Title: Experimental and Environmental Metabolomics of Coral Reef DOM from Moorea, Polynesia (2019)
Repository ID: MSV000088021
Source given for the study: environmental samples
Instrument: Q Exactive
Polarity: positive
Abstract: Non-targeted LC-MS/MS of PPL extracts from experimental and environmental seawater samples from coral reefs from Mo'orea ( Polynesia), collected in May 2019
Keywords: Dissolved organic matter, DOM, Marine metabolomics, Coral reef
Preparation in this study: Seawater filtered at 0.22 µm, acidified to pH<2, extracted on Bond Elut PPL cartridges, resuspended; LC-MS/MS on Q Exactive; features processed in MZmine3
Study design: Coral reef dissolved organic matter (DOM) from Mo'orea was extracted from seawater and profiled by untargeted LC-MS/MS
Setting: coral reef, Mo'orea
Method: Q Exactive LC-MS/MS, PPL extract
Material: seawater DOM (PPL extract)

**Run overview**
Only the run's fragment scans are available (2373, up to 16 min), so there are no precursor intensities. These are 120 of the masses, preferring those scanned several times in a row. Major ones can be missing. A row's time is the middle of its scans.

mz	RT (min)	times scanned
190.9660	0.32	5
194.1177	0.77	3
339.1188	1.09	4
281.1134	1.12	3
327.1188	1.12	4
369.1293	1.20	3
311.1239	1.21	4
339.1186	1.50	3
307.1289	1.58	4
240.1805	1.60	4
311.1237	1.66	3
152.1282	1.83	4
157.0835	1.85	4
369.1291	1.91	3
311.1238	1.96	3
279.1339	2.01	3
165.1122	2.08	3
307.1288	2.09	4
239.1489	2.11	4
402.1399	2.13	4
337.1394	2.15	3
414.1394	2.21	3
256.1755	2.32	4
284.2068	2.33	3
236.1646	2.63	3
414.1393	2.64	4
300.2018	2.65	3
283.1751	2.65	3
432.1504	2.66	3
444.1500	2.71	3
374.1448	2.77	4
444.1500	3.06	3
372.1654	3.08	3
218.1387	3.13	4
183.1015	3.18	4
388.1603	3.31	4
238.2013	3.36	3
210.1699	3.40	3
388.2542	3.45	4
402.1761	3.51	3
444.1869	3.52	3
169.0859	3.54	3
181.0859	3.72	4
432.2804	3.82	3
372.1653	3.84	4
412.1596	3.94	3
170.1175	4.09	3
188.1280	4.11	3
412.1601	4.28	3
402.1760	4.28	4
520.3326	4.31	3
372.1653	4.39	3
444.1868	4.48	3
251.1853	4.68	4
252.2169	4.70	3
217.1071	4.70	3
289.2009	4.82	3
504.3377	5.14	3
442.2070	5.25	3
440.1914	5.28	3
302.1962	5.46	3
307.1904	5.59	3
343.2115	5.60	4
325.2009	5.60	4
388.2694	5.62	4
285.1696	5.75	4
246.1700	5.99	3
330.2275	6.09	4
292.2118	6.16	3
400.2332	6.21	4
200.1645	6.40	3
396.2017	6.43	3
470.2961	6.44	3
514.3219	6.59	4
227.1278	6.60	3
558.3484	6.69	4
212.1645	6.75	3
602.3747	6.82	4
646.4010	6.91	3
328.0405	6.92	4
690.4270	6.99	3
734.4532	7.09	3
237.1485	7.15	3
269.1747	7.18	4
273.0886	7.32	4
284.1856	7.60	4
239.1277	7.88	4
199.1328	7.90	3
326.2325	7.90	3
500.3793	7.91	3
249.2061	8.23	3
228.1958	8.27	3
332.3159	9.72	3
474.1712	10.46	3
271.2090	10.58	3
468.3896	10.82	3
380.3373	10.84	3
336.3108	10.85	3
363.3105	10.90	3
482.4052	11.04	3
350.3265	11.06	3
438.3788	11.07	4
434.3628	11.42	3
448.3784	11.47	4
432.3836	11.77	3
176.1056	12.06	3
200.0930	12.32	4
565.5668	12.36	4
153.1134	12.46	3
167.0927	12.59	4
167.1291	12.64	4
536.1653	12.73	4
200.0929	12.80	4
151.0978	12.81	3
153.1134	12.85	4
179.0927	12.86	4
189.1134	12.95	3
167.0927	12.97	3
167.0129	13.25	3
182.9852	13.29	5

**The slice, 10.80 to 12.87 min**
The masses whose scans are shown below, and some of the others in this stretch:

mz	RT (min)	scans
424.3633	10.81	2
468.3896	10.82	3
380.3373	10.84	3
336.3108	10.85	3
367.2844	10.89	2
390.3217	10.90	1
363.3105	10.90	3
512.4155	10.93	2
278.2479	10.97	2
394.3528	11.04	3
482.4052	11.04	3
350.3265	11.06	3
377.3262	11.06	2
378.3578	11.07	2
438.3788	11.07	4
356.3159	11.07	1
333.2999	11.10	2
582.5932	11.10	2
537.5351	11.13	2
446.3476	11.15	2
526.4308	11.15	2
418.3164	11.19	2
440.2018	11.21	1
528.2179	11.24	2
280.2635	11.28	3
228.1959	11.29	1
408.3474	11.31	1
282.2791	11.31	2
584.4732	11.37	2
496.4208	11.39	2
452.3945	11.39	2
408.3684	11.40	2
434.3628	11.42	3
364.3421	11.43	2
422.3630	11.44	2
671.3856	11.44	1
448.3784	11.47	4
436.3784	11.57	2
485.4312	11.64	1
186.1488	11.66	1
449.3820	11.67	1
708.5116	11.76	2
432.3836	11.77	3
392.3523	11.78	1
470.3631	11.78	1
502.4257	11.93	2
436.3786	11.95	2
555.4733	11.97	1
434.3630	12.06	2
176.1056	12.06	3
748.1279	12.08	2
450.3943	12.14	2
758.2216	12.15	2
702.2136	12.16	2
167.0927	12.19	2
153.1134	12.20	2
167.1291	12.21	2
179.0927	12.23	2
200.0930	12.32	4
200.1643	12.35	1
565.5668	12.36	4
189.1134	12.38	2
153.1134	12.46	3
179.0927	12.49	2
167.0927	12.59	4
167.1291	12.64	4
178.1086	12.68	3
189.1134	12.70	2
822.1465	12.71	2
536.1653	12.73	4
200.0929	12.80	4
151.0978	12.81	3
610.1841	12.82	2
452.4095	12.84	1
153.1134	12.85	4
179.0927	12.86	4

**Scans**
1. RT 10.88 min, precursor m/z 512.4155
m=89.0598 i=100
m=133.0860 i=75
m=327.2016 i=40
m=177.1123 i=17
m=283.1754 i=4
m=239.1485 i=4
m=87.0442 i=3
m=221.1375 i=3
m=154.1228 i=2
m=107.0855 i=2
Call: Ion C26H58NO8+, likely [M+NH4]+ of C26H54O8; structure open. (p = 0.96). Likely class: Organooxygen compounds.
Peak assignments: 89.0598 C4H9O2+ | 133.0860 C6H13O3+ | 177.1123 C8H17O4+ | 327.2016 C14H31O8+ (C12H27N lost)

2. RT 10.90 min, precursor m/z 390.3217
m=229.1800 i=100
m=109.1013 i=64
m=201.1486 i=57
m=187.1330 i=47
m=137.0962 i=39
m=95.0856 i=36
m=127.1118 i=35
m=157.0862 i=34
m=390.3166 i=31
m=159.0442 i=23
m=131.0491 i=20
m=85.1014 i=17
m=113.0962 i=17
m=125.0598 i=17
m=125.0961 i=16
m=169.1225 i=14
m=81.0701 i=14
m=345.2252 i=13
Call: Ion formula probably C21H44NO5+.
Peak assignments: 81.0701 C6H9+ | 85.1014 C6H13+ | 95.0856 C7H11+ | 109.1013 C8H13+ | 113.0962 C7H13O+ | 125.0598 C7H9O2+ | 125.0961 C8H13O+ | 127.1118 C8H15O+ | 131.0491 C9H7O+ | 137.0962 C9H13O+ | 157.0862 C8H13O3+ | 169.1225 C10H17O2+ | 187.1330 C10H19O3+ | 201.1486 C11H21O3+ (C10H23NO2 lost) | 229.1800 C13H25O3+ (C8H19NO2 lost)

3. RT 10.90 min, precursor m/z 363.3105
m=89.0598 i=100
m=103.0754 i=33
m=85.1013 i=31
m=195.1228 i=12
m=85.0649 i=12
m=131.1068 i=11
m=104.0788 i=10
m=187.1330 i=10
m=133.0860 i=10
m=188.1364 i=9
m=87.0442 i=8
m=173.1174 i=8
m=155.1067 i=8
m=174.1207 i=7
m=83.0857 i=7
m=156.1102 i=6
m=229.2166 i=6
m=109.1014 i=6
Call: Ion C20H43O5+, likely [M+H]+ of C20H42O5; structure open. (p = 0.94). Likely class: Organooxygen compounds.
Peak assignments: 83.0857 C6H11+ | 85.0649 C5H9O+ | 85.1013 C6H13+ | 87.0442 C4H7O2+ | 103.0754 C5H11O2+ | 109.1014 C8H13+ | 131.1068 C7H15O2+ | 155.1067 C9H15O2+ | 173.1174 C9H17O3+ | 187.1330 C10H19O3+ | 195.1228 C8H19O5+ (C12H24 lost) | 229.2166 C14H29O2+ (C6H14O3 lost)

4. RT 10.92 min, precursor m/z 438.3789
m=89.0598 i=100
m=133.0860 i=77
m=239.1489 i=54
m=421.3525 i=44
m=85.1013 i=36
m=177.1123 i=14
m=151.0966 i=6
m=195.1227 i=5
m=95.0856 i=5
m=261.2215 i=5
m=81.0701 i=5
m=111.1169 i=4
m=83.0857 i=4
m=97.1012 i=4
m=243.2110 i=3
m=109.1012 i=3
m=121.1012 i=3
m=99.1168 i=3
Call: Ion C23H52NO6+, likely [M+NH4]+ of C23H48O6; structure open. (p = 0.98). Likely class: Organooxygen compounds.
Peak assignments: 81.0701 C6H9+ | 83.0857 C6H11+ | 85.1013 C6H13+ | 95.0856 C7H11+ | 111.1169 C8H15+ | 151.0966 C6H15O4+ | 195.1227 C8H19O5+ | 239.1489 C10H23O6+ (C13H29N lost) | 421.3525 C23H49O6+ (NH3 lost)

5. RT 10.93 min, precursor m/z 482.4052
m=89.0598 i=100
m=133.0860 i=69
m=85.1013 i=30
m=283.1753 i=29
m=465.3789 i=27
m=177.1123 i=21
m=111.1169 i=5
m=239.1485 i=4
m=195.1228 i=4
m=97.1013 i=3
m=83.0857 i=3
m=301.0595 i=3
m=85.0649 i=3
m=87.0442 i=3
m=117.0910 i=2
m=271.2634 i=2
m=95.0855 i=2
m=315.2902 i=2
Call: Ion C25H56NO7+, likely [M+NH4]+ of C25H52O7; structure open. (p = 0.98). Likely class: Organooxygen compounds.
Peak assignments: 85.1013 C6H13+ | 111.1169 C8H15+ | 195.1228 C8H19O5+ | 239.1485 C10H23O6+ | 283.1753 C12H27O7+ (C13H29N lost) | 465.3789 C25H53O7+ (NH3 lost)

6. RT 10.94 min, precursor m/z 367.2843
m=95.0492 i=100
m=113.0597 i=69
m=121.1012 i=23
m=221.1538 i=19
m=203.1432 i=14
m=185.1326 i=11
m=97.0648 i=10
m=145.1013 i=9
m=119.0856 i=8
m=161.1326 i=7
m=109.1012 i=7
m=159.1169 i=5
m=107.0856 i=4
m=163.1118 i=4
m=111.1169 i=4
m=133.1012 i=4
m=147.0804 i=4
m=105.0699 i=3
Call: The ion is C22H39O4+. (p = 0.95).
Peak assignments: 95.0492 C6H7O+ | 97.0648 C6H9O+ | 107.0856 C8H11+ | 109.1012 C8H13+ | 111.1169 C8H15+ | 113.0597 C6H9O2+ | 119.0856 C9H11+ | 121.1012 C9H13+ | 145.1013 C11H13+ | 159.1169 C12H15+ | 161.1326 C12H17+ | 163.1118 C11H15O+ | 185.1326 C14H17+ | 221.1538 C14H21O2+ (C8H18O2 lost)

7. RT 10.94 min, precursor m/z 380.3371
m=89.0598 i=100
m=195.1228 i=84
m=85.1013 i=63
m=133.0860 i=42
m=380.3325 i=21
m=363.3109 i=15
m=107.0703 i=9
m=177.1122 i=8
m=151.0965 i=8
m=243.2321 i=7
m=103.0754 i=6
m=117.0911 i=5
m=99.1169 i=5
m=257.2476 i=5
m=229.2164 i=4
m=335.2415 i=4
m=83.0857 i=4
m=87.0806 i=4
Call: Comes out with scan 3, and together they fit one molecule, C20H42O5, as [M+H]+ there and [M+NH4]+ here. Likely 3,6,9,12-Tetraoxatetracosan-1-ol, CCCCCCCCCCCCOCCOCCOCCOCCO or a close isomer (C20H42O5, [M+NH4]+). (p = 0.88). Likely class: Organooxygen compounds.
Peak assignments: 85.1013 C6H13+ | 99.1169 C7H15+ | 103.0754 C5H11O2+ | 107.0703 C4H11O3+ | 117.0911 C6H13O2+ | 151.0965 C6H15O4+ | 195.1228 C8H19O5+ (C12H27N lost) | 363.3109 C20H43O5+ (NH3 lost)
Possible structures for C20H42O5 [M+NH4]+ (probability): 3,6,9,12-Tetraoxatetracosan-1-ol, CCCCCCCCCCCCOCCOCCOCCOCCO 0.31 | CCCCCCCCCCOCCOCCOCC(C)OCC(C)O (in silico) 0.07 | not listed 0.62

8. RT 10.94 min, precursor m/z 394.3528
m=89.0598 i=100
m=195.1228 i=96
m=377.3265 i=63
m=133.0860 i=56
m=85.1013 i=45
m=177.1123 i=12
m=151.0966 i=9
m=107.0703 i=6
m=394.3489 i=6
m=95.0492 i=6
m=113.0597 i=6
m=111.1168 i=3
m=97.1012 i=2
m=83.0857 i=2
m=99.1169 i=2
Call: Ion C21H48NO5+, likely [M+NH4]+ of C21H44O5; structure open. (p = 0.93). Likely class: Organooxygen compounds.
Peak assignments: 85.1013 C6H13+ | 95.0492 C6H7O+ | 107.0703 C4H11O3+ | 113.0597 C6H9O2+ | 151.0966 C6H15O4+ | 195.1228 C8H19O5+ (C13H29N lost) | 377.3265 C21H45O5+ (NH3 lost) | 394.3489 C21H48NO5+ (precursor)
Possible structures for C21H44O5 [M+NH4]+ (probability): 2-[2-[2-(2-tridecoxyethoxy)ethoxy]ethoxy]ethanol, CCCCCCCCCCCCCOCCOCCOCCOCCO 0.13 | 2-[2-[2-(2-tridecan-7-yloxyethoxy)ethoxy]ethoxy]ethanol, CCCCCCC(CCCCCC)OCCOCCOCCOCCO 0.06 | CCCCCCCCCCCC(C)OCCOCCOCCOCCO (in silico) 0.04 | not listed 0.77

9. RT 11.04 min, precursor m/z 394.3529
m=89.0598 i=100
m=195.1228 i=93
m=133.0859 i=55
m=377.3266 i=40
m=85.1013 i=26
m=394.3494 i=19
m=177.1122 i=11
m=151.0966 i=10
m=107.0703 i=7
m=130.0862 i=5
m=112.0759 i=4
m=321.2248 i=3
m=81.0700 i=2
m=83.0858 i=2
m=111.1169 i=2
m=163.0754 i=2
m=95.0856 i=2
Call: Ion C21H48NO5+, likely [M+NH4]+ of C21H44O5; structure open. (p = 0.94).
Peak assignments: 85.1013 C6H13+ | 107.0703 C4H11O3+ | 151.0966 C6H15O4+ | 195.1228 C8H19O5+ (C13H29N lost) | 377.3266 C21H45O5+ (NH3 lost) | 394.3494 C21H48NO5+ (precursor)
Possible structures for C21H44O5 [M+NH4]+ (probability): 2-[2-[2-(2-tridecoxyethoxy)ethoxy]ethoxy]ethanol, CCCCCCCCCCCCCOCCOCCOCCOCCO 0.13 | 2-[2-[2-(2-tridecan-7-yloxyethoxy)ethoxy]ethoxy]ethanol, CCCCCCC(CCCCCC)OCCOCCOCCOCCO 0.06 | CCCCCCCCCCCC(C)OCCOCCOCCOCCO (in silico) 0.04 | not listed 0.77

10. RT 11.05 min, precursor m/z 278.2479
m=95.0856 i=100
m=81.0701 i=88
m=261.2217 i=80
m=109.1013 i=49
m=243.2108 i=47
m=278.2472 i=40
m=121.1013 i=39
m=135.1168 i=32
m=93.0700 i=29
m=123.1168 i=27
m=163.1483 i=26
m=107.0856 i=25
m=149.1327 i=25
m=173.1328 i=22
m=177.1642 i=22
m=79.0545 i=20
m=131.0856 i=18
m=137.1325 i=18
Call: The ion is C18H32NO+. (p = 0.96).
Peak assignments: 79.0545 C6H7+ (C12H25NO lost) | 81.0701 C6H9+ (C12H23NO lost) | 93.0700 C7H9+ (C11H23NO lost) | 95.0856 C7H11+ (C11H21NO lost) | 107.0856 C8H11+ (C10H21NO lost) | 109.1013 C8H13+ (C10H19NO lost) | 121.1013 C9H13+ (C9H19NO lost) | 123.1168 C9H15+ (C9H17NO lost) | 131.0856 C10H11+ | 135.1168 C10H15+ (C8H17NO lost) | 137.1325 C10H17+ (C8H15NO lost) | 149.1327 C11H17+ (C7H15NO lost) | 163.1483 C12H19+ (C6H13NO lost) | 177.1642 C13H21+ (C5H11NO lost) | 243.2108 C18H27+ (H2O + NH3 lost) | 261.2217 C18H29O+ (NH3 lost) | 278.2472 C18H32NO+ (precursor)

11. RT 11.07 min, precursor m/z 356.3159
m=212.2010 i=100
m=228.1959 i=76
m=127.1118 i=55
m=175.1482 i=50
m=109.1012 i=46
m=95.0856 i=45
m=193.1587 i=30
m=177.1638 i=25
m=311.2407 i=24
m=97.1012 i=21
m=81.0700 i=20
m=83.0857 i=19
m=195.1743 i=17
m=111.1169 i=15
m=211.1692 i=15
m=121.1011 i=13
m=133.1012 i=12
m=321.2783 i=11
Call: The ion is C21H42NO3+. (p = 0.94).
Peak assignments: 81.0700 C6H9+ | 83.0857 C6H11+ | 95.0856 C7H11+ | 97.1012 C7H13+ | 109.1012 C8H13+ | 111.1169 C8H15+ | 121.1011 C9H13+ | 127.1118 C8H15O+ | 133.1012 C10H13+ | 175.1482 C13H19+ | 177.1638 C13H21+ | 193.1587 C13H21O+ | 195.1743 C13H23O+ (C8H19NO2 lost) | 211.1692 C13H23O2+ (C8H19NO lost) | 212.2010 C13H26NO+ (C8H16O2 lost) | 228.1959 C13H26NO2+ (C8H16O lost) | 321.2783 C21H37O2+ (H2O + NH3 lost)

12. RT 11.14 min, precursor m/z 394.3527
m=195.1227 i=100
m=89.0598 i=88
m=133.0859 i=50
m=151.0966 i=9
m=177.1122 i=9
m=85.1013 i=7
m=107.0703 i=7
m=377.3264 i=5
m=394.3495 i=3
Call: Ion C21H48NO5+, likely [M+NH4]+ of C21H44O5; structure open. (p = 0.98). Likely class: Organooxygen compounds.
Peak assignments: 85.1013 C6H13+ | 107.0703 C4H11O3+ | 151.0966 C6H15O4+ | 195.1227 C8H19O5+ (C13H29N lost) | 377.3264 C21H45O5+ (NH3 lost) | 394.3495 C21H48NO5+ (precursor)
Possible structures for C21H44O5 [M+NH4]+ (probability): 2-[2-[2-(2-tridecoxyethoxy)ethoxy]ethoxy]ethanol, CCCCCCCCCCCCCOCCOCCOCCOCCO 0.13 | 2-[2-[2-(2-tridecan-7-yloxyethoxy)ethoxy]ethoxy]ethanol, CCCCCCC(CCCCCC)OCCOCCOCCOCCO 0.06 | CCCCCCCCCCCC(C)OCCOCCOCCOCCO (in silico) 0.04 | not listed 0.77

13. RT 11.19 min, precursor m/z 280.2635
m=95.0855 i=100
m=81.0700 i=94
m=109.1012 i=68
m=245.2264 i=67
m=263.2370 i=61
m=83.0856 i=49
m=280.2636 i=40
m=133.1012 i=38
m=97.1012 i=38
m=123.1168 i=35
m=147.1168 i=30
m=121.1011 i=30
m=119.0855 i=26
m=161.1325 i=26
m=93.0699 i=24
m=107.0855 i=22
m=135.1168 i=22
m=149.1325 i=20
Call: The ion is C18H34NO+. (p = 0.99).
Peak assignments: 81.0700 C6H9+ (C12H25NO lost) | 83.0856 C6H11+ (C12H23NO lost) | 93.0699 C7H9+ (C11H25NO lost) | 95.0855 C7H11+ (C11H23NO lost) | 97.1012 C7H13+ (C11H21NO lost) | 107.0855 C8H11+ (C10H23NO lost) | 109.1012 C8H13+ (C10H21NO lost) | 119.0855 C9H11+ | 121.1011 C9H13+ (C9H21NO lost) | 123.1168 C9H15+ (C9H19NO lost) | 133.1012 C10H13+ | 135.1168 C10H15+ (C8H19NO lost) | 147.1168 C11H15+ | 149.1325 C11H17+ (C7H17NO lost) | 245.2264 C18H29+ (H2O + NH3 lost) | 263.2370 C18H31O+ (NH3 lost) | 280.2636 C18H34NO+ (precursor)

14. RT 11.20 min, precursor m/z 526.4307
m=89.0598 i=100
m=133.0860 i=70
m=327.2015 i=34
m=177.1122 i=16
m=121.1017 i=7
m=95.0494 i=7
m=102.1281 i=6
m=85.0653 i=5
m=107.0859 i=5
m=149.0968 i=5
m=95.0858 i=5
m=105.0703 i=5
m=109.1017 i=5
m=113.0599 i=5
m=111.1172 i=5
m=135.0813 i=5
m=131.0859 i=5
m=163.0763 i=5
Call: Ion C27H60NO8+, likely [M+NH4]+ of C27H56O8; structure open. (p = 0.94). Likely class: Organooxygen compounds.
Peak assignments: 85.0653 C5H9O+ | 95.0494 C6H7O+ | 95.0858 C7H11+ | 105.0703 C8H9+ | 107.0859 C8H11+ | 109.1017 C8H13+ | 111.1172 C8H15+ | 113.0599 C6H9O2+ | 121.1017 C9H13+ | 131.0859 C10H11+ | 135.0813 C9H11O+ | 149.0968 C10H13O+ | 163.0763 C10H11O2+ | 327.2015 C14H31O8+ (C13H29N lost)
Possible structures for C27H56O8 [M+NH4]+ (probability): CCCCCCCCCCCCCOCCOCCOCCOCCOCCOCCOCCO 0.19 | CCCCCCCCCCCC(C)OCCOCCOCCOCCOCCOCCOCCO (in silico) 0.10 | not listed 0.71

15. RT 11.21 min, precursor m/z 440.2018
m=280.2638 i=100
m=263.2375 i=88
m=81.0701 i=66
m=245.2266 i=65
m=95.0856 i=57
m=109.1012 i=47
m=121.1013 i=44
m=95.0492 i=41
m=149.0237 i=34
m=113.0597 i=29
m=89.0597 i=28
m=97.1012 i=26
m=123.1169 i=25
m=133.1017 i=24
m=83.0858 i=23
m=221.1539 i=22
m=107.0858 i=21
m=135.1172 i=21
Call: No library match. Candidate ion formulas, none certain: C22H35NO4PS+, score 0.09. Low-mass fragments fit 135.1172 C10H15+, 133.1017 C10H13+, 123.1169 C9H15+, 121.1013 C9H13+, 113.0597 C6H9O2+, 109.1012 C8H13+, 107.0858 C8H11+, 97.1012 C7H13+, 95.0856 C7H11+, 95.0492 C6H7O+, 89.0597 C4H9O2+, 83.0858 C6H11+, 81.0701 C6H9+.

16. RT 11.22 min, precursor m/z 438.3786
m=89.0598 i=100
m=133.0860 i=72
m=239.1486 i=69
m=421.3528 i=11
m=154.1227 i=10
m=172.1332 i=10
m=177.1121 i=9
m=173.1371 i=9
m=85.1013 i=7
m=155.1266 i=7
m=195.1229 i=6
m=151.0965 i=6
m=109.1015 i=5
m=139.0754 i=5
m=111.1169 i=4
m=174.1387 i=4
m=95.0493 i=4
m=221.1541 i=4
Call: Ion C23H52NO6+, likely [M+NH4]+ of C23H48O6; structure open. (p = 0.95).
Peak assignments: 85.1013 C6H13+ | 109.1015 C8H13+ | 139.0754 C8H11O2+ | 151.0965 C6H15O4+ | 154.1227 C9H16NO+ | 172.1332 C9H18NO2+ | 195.1229 C8H19O5+ | 239.1486 C10H23O6+ (C13H29N lost) | 421.3528 C23H49O6+ (NH3 lost)

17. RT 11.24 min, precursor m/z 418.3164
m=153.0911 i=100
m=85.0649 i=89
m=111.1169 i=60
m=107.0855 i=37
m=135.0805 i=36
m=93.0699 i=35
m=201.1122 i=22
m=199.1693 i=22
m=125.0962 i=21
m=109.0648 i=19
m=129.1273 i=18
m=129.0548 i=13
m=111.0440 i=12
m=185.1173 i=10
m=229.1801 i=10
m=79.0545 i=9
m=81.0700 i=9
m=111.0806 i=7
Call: Ion C22H44NO6+, likely [M+NH4]+ of C22H40O6; structure open. (p = 0.93).
Peak assignments: 79.0545 C6H7+ | 81.0700 C6H9+ | 85.0649 C5H9O+ | 93.0699 C7H9+ | 107.0855 C8H11+ | 109.0648 C7H9O+ | 111.0440 C6H7O2+ | 111.0806 C7H11O+ | 111.1169 C8H15+ | 125.0962 C8H13O+ | 129.0548 C6H9O3+ | 129.1273 C8H17O+ | 135.0805 C9H11O+ | 153.0911 C9H13O2+ | 185.1173 C10H17O3+ | 199.1693 C12H23O2+ | 201.1122 C10H17O4+ | 229.1801 C13H25O3+ (C9H19NO3 lost)

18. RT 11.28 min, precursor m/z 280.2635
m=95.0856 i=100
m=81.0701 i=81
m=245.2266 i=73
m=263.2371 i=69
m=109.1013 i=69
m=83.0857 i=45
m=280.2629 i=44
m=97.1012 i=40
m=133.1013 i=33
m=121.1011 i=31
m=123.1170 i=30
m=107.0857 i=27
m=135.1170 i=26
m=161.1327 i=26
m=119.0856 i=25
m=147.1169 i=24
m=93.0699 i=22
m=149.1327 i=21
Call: The ion is C18H34NO+. (p = 0.99). Likely class: Fatty Acyls.
Peak assignments: 81.0701 C6H9+ (C12H25NO lost) | 83.0857 C6H11+ (C12H23NO lost) | 93.0699 C7H9+ (C11H25NO lost) | 95.0856 C7H11+ (C11H23NO lost) | 97.1012 C7H13+ (C11H21NO lost) | 107.0857 C8H11+ (C10H23NO lost) | 109.1013 C8H13+ (C10H21NO lost) | 119.0856 C9H11+ | 121.1011 C9H13+ (C9H21NO lost) | 123.1170 C9H15+ (C9H19NO lost) | 133.1013 C10H13+ | 135.1170 C10H15+ (C8H19NO lost) | 147.1169 C11H15+ | 149.1327 C11H17+ (C7H17NO lost) | 245.2266 C18H29+ (H2O + NH3 lost) | 263.2371 C18H31O+ (NH3 lost) | 280.2629 C18H34NO+ (precursor)

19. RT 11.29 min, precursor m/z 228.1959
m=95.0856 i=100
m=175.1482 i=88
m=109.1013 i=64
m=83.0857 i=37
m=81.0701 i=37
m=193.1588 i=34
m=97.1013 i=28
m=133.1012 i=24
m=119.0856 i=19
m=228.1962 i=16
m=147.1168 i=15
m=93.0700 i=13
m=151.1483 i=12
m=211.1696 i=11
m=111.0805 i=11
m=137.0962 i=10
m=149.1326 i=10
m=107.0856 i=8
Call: The ion is C13H26NO2+. (p = 1.00). Likely class: Fatty Acyls.
Peak assignments: 81.0701 C6H9+ (C7H17NO2 lost) | 83.0857 C6H11+ (C7H15NO2 lost) | 93.0700 C7H9+ | 95.0856 C7H11+ (C6H15NO2 lost) | 97.1013 C7H13+ (C6H13NO2 lost) | 107.0856 C8H11+ | 109.1013 C8H13+ (C5H13NO2 lost) | 111.0805 C7H11O+ (C6H15NO lost) | 119.0856 C9H11+ | 133.1012 C10H13+ | 147.1168 C11H15+ | 149.1326 C11H17+ | 151.1483 C11H19+ (C2H7NO2 lost) | 175.1482 C13H19+ (2 H2O + NH3 lost) | 193.1588 C13H21O+ (H2O + NH3 lost) | 211.1696 C13H23O2+ (NH3 lost) | 228.1962 C13H26NO2+ (precursor)

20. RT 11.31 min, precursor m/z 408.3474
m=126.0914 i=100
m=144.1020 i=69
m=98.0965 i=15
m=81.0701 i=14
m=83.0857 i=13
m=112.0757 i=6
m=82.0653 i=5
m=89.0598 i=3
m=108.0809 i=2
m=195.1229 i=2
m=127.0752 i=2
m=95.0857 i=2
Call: The ion is C25H46NO3+. (p = 0.96).
Peak assignments: 81.0701 C6H9+ | 82.0653 C5H8N+ | 83.0857 C6H11+ | 98.0965 C6H12N+ | 112.0757 C6H10NO+ | 126.0914 C7H12NO+ | 144.1020 C7H14NO2+

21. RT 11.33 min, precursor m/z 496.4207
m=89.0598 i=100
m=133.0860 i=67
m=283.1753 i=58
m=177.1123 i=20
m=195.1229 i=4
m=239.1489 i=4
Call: Ion C26H58NO7+, likely [M+NH4]+ of C26H54O7; structure open. (p = 0.92). Likely class: Organooxygen compounds.
Peak assignments: 283.1753 C12H27O7+

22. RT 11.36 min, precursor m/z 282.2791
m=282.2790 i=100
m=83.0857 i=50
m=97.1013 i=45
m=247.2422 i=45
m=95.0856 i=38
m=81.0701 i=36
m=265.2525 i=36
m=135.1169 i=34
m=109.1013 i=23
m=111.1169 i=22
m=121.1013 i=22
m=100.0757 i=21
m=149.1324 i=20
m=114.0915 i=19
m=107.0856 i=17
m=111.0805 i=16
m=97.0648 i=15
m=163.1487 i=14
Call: The ion is C18H36NO+. (p = 1.00). Likely class: Fatty Acyls.
Peak assignments: 81.0701 C6H9+ | 83.0857 C6H11+ (C12H25NO lost) | 95.0856 C7H11+ (C11H25NO lost) | 97.0648 C6H9O+ (C12H27N lost) | 97.1013 C7H13+ (C11H23NO lost) | 100.0757 C5H10NO+ (C13H26 lost) | 107.0856 C8H11+ | 109.1013 C8H13+ (C10H23NO lost) | 111.0805 C7H11O+ (C11H25N lost) | 111.1169 C8H15+ (C10H21NO lost) | 114.0915 C6H12NO+ (C12H24 lost) | 121.1013 C9H13+ | 135.1169 C10H15+ | 149.1324 C11H17+ | 247.2422 C18H31+ (H2O + NH3 lost) | 265.2525 C18H33O+ (NH3 lost) | 282.2790 C18H36NO+ (precursor)

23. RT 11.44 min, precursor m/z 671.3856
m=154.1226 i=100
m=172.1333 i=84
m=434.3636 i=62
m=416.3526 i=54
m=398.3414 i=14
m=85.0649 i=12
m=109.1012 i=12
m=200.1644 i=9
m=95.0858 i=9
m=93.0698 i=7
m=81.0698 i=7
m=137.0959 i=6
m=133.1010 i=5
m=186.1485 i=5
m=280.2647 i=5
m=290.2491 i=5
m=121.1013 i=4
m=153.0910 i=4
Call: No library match. Candidate ion formulas, none certain: C32H55N4O11+, score 0.56. Top candidate: [M+H]+ of C32H54N4O11. If C32H55N4O11+: peaks explained: 434.3636 C27H48NO3+, 416.3526 C27H46NO2+, 398.3414 C27H44NO+, 200.1644 C11H22NO2+, 186.1485 C10H20NO2+, 172.1333 C9H18NO2+, 154.1226 C9H16NO+, 153.0910 C9H13O2+, 137.0959 C9H13O+, 133.1010 C10H13+, 121.1013 C9H13+, 109.1012 C8H13+, 95.0858 C7H11+, 93.0698 C7H9+, 85.0649 C5H9O+, 81.0698 C6H9+.

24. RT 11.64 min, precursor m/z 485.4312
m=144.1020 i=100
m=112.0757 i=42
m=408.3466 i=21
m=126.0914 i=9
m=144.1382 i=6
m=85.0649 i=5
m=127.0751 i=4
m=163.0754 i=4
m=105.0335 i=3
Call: Ion formula probably C28H57N2O4+. This ion alone may not settle the call. (p = 0.71).
Peak assignments: 85.0649 C5H9O+ | 112.0757 C6H10NO+ | 126.0914 C7H12NO+ | 144.1020 C7H14NO2+ | 144.1382 C8H18NO+ | 408.3466 C25H46NO3+

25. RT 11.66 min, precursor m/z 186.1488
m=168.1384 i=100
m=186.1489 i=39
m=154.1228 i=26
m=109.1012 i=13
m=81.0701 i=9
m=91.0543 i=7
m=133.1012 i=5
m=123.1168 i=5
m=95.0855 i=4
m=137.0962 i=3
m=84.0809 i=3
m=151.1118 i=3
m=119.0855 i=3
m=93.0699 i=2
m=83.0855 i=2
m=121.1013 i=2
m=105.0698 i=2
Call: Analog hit: a known compound | NCC1(CC(=O)O)CC2CCC2C1 | [M+H]+ | delta +2.0157 | +H2. That gives C10H19NO2 ([M+H]+). Treat the relationship as a lead only.
Peak assignments: 81.0701 C6H9+ (C4H11NO2 lost) | 83.0855 C6H11+ (C4H9NO2 lost) | 91.0543 C7H7+ | 93.0699 C7H9+ | 95.0855 C7H11+ (C3H9NO2 lost) | 105.0698 C8H9+ | 109.1012 C8H13+ (C2H7NO2 lost) | 121.1013 C9H13+ | 123.1168 C9H15+ (CH5NO2 lost) | 133.1012 C10H13+ (2 H2O + NH3 lost) | 151.1118 C10H15O+ (H2O + NH3 lost) | 168.1384 C10H18NO+ (H2O lost) | 186.1489 C10H20NO2+ (precursor)

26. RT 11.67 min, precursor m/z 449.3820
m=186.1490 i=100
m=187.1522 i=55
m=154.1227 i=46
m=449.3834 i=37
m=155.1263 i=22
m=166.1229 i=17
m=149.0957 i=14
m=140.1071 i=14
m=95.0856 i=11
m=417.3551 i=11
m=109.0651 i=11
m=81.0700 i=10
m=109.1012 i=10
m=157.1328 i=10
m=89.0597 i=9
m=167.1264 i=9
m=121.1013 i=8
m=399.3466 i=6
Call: Ion formula probably C28H50NO3+. The selected precursor is its M+1 isotope peak. (p = 0.79)

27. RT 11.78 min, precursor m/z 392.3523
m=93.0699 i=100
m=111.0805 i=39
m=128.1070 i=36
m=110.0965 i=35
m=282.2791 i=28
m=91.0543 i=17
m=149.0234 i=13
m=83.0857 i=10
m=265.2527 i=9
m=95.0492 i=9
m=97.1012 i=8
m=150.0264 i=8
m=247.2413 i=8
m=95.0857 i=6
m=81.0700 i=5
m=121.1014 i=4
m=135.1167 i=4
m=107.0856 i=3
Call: The ion is C25H46NO2+. (p = 0.93).
Peak assignments: 81.0700 C6H9+ | 83.0857 C6H11+ | 91.0543 C7H7+ | 93.0699 C7H9+ | 95.0492 C6H7O+ | 95.0857 C7H11+ | 97.1012 C7H13+ | 110.0965 C7H12N+ | 111.0805 C7H11O+ | 128.1070 C7H14NO+ | 247.2413 C18H31+ (C7H15NO2 lost) | 265.2527 C18H33O+ (C7H13NO lost) | 282.2791 C18H36NO+ (C7H10O lost)

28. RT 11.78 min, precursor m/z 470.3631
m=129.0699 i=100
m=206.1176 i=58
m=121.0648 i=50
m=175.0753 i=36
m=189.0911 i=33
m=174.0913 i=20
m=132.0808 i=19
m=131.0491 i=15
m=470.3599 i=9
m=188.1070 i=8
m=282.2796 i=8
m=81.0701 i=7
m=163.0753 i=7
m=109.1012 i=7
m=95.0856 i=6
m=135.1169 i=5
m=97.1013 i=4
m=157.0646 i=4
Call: Ion formula probably C30H48NO3+. (p = 0.88).
Peak assignments: 81.0701 C6H9+ | 95.0856 C7H11+ | 97.1013 C7H13+ | 109.1012 C8H13+ | 121.0648 C8H9O+ | 129.0699 C10H9+ | 131.0491 C9H7O+ | 132.0808 C9H10N+ | 135.1169 C10H15+ | 157.0646 C11H9O+ | 163.0753 C10H11O2+ | 174.0913 C11H12NO+ | 175.0753 C11H11O2+ | 188.1070 C12H14NO+ | 189.0911 C12H13O2+ | 206.1176 C12H16NO2+ | 282.2796 C18H36NO+ (C12H12O2 lost) | 470.3599 C30H48NO3+ (precursor)

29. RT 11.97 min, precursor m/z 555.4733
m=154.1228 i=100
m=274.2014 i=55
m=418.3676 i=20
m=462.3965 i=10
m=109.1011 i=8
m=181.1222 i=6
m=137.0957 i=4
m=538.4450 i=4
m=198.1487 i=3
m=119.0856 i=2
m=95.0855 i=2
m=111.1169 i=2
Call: The ion is C32H63N2O5+. (p = 1.00).
Peak assignments: 109.1011 C8H13+ | 137.0957 C9H13O+ | 154.1228 C9H16NO+ | 181.1222 C11H17O2+ | 274.2014 C14H28NO4+

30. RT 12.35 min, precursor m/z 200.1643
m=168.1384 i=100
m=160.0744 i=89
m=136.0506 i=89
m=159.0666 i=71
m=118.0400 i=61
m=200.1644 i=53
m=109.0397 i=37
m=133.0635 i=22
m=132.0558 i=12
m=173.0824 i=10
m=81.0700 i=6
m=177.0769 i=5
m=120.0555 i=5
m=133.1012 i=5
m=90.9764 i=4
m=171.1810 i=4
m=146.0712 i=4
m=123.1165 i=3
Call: Ion formula probably C11H22NO2+. May be an in-source fragment. Much of the strong signal is not assigned to this ion.

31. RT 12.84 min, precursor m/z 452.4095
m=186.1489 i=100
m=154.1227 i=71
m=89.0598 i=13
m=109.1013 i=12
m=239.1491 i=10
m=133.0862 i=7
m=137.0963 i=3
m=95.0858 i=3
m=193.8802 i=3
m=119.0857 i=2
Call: The ion is C28H54NO3+. (p = 1.00).
Peak assignments: 109.1013 C8H13+ | 154.1227 C9H16NO+ | 186.1489 C10H20NO2+

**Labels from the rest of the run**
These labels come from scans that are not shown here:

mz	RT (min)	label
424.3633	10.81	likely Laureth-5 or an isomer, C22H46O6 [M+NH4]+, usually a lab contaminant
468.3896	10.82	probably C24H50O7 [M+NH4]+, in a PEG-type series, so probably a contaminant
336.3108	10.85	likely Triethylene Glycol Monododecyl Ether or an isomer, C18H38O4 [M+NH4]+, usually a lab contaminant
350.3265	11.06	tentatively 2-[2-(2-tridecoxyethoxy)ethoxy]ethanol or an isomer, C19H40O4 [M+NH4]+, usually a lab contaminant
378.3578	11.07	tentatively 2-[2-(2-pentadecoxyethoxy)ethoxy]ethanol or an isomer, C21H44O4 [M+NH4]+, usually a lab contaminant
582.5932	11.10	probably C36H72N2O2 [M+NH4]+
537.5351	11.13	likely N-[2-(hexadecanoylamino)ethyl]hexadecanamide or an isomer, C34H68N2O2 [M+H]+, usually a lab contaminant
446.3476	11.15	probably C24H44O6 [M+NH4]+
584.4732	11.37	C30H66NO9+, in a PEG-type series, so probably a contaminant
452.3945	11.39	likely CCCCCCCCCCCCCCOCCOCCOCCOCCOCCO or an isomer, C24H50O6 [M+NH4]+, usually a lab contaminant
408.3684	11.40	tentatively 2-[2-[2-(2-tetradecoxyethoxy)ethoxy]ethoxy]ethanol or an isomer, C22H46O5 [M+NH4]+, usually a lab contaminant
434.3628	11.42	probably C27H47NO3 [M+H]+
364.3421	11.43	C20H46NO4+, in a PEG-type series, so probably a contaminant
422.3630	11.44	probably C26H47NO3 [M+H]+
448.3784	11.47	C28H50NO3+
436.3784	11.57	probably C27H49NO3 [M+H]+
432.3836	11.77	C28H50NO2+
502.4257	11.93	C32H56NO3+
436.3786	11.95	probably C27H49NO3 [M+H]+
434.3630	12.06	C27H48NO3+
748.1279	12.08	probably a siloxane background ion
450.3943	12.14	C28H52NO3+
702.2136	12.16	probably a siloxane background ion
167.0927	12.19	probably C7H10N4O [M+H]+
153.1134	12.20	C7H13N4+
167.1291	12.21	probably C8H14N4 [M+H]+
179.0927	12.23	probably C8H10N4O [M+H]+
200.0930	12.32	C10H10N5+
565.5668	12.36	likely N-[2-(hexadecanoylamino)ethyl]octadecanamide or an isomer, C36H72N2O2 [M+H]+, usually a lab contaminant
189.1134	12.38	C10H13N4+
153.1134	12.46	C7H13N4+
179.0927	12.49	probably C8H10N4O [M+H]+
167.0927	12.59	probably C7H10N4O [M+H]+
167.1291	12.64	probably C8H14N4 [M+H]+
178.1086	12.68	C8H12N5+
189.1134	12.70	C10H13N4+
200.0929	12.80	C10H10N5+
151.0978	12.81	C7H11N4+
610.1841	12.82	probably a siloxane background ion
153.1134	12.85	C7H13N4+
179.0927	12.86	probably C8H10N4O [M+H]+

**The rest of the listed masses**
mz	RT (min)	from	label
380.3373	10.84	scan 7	likely 3,6,9,12-Tetraoxatetracosan-1-ol or an isomer, C20H42O5 [M+NH4]+, usually a lab contaminant
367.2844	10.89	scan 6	C22H39O4+
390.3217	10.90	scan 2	tentatively C21H44NO5+
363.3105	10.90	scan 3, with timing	probably [M+H]+ of the molecule that gives 380.3373 (likely 3,6,9,12-Tetraoxatetracosan-1-ol or an isomer), usually a lab contaminant
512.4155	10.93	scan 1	probably C26H54O8 [M+NH4]+, in a PEG-type series, so probably a contaminant
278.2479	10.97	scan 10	C18H32NO+
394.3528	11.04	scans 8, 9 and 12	probably C21H44O5 [M+NH4]+, in a PEG-type series, so probably a contaminant
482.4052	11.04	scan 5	probably C25H52O7 [M+NH4]+, in a PEG-type series, so probably a contaminant
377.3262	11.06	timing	probably [M+H]+ of the molecule that gives 394.3528 (C21H44O5), in a PEG-type series, so probably a contaminant
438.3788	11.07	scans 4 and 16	probably C23H48O6 [M+NH4]+, in a PEG-type series, so probably a contaminant
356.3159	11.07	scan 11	C21H42NO3+
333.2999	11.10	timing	probably [M+H]+ of the molecule that gives 350.3265 (tentatively 2-[2-(2-tridecoxyethoxy)ethoxy]ethanol or an isomer), usually a lab contaminant
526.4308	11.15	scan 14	probably C27H56O8 [M+NH4]+, in a PEG-type series, so probably a contaminant
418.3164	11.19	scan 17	probably C22H40O6 [M+NH4]+
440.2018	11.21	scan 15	unknown
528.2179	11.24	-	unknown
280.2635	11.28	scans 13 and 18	C18H34NO+
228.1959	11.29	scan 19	C13H26NO2+
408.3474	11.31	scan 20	C25H46NO3+
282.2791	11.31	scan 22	C18H36NO+
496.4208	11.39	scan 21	probably C26H54O7 [M+NH4]+, in a PEG-type series, so probably a contaminant
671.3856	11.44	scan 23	unknown
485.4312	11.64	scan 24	tentatively C28H57N2O4+
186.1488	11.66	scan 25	probably C10H19NO2 [M+H]+
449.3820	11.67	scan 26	perhaps an isotope peak of C28H50NO3+
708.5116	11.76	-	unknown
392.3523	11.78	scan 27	C25H46NO2+
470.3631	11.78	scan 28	tentatively C30H48NO3+
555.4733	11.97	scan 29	C32H63N2O5+
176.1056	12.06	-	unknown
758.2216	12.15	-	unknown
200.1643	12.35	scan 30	tentatively C11H22NO2+ (the spectrum may be mixed)
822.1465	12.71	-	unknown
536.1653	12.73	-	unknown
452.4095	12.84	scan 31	C28H54NO3+

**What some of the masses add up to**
- At 10.84 min, 2 masses probably come from one molecule, likely 3,6,9,12-Tetraoxatetracosan-1-ol or an isomer (C20H42O5), usually a lab contaminant: 380.3373 [M+NH4]+ and 363.3105 [M+H]+.
- At 11.04 min, 2 masses probably come from one molecule, C21H44O5, in a PEG-type series, so probably a contaminant: 394.3528 [M+NH4]+ and 377.3262 [M+H]+.
- At 11.06 min, 2 masses probably come from one molecule, tentatively 2-[2-(2-tridecoxyethoxy)ethoxy]ethanol or an isomer (C19H40O4), usually a lab contaminant: 350.3265 [M+NH4]+ and 333.2999 [M+H]+.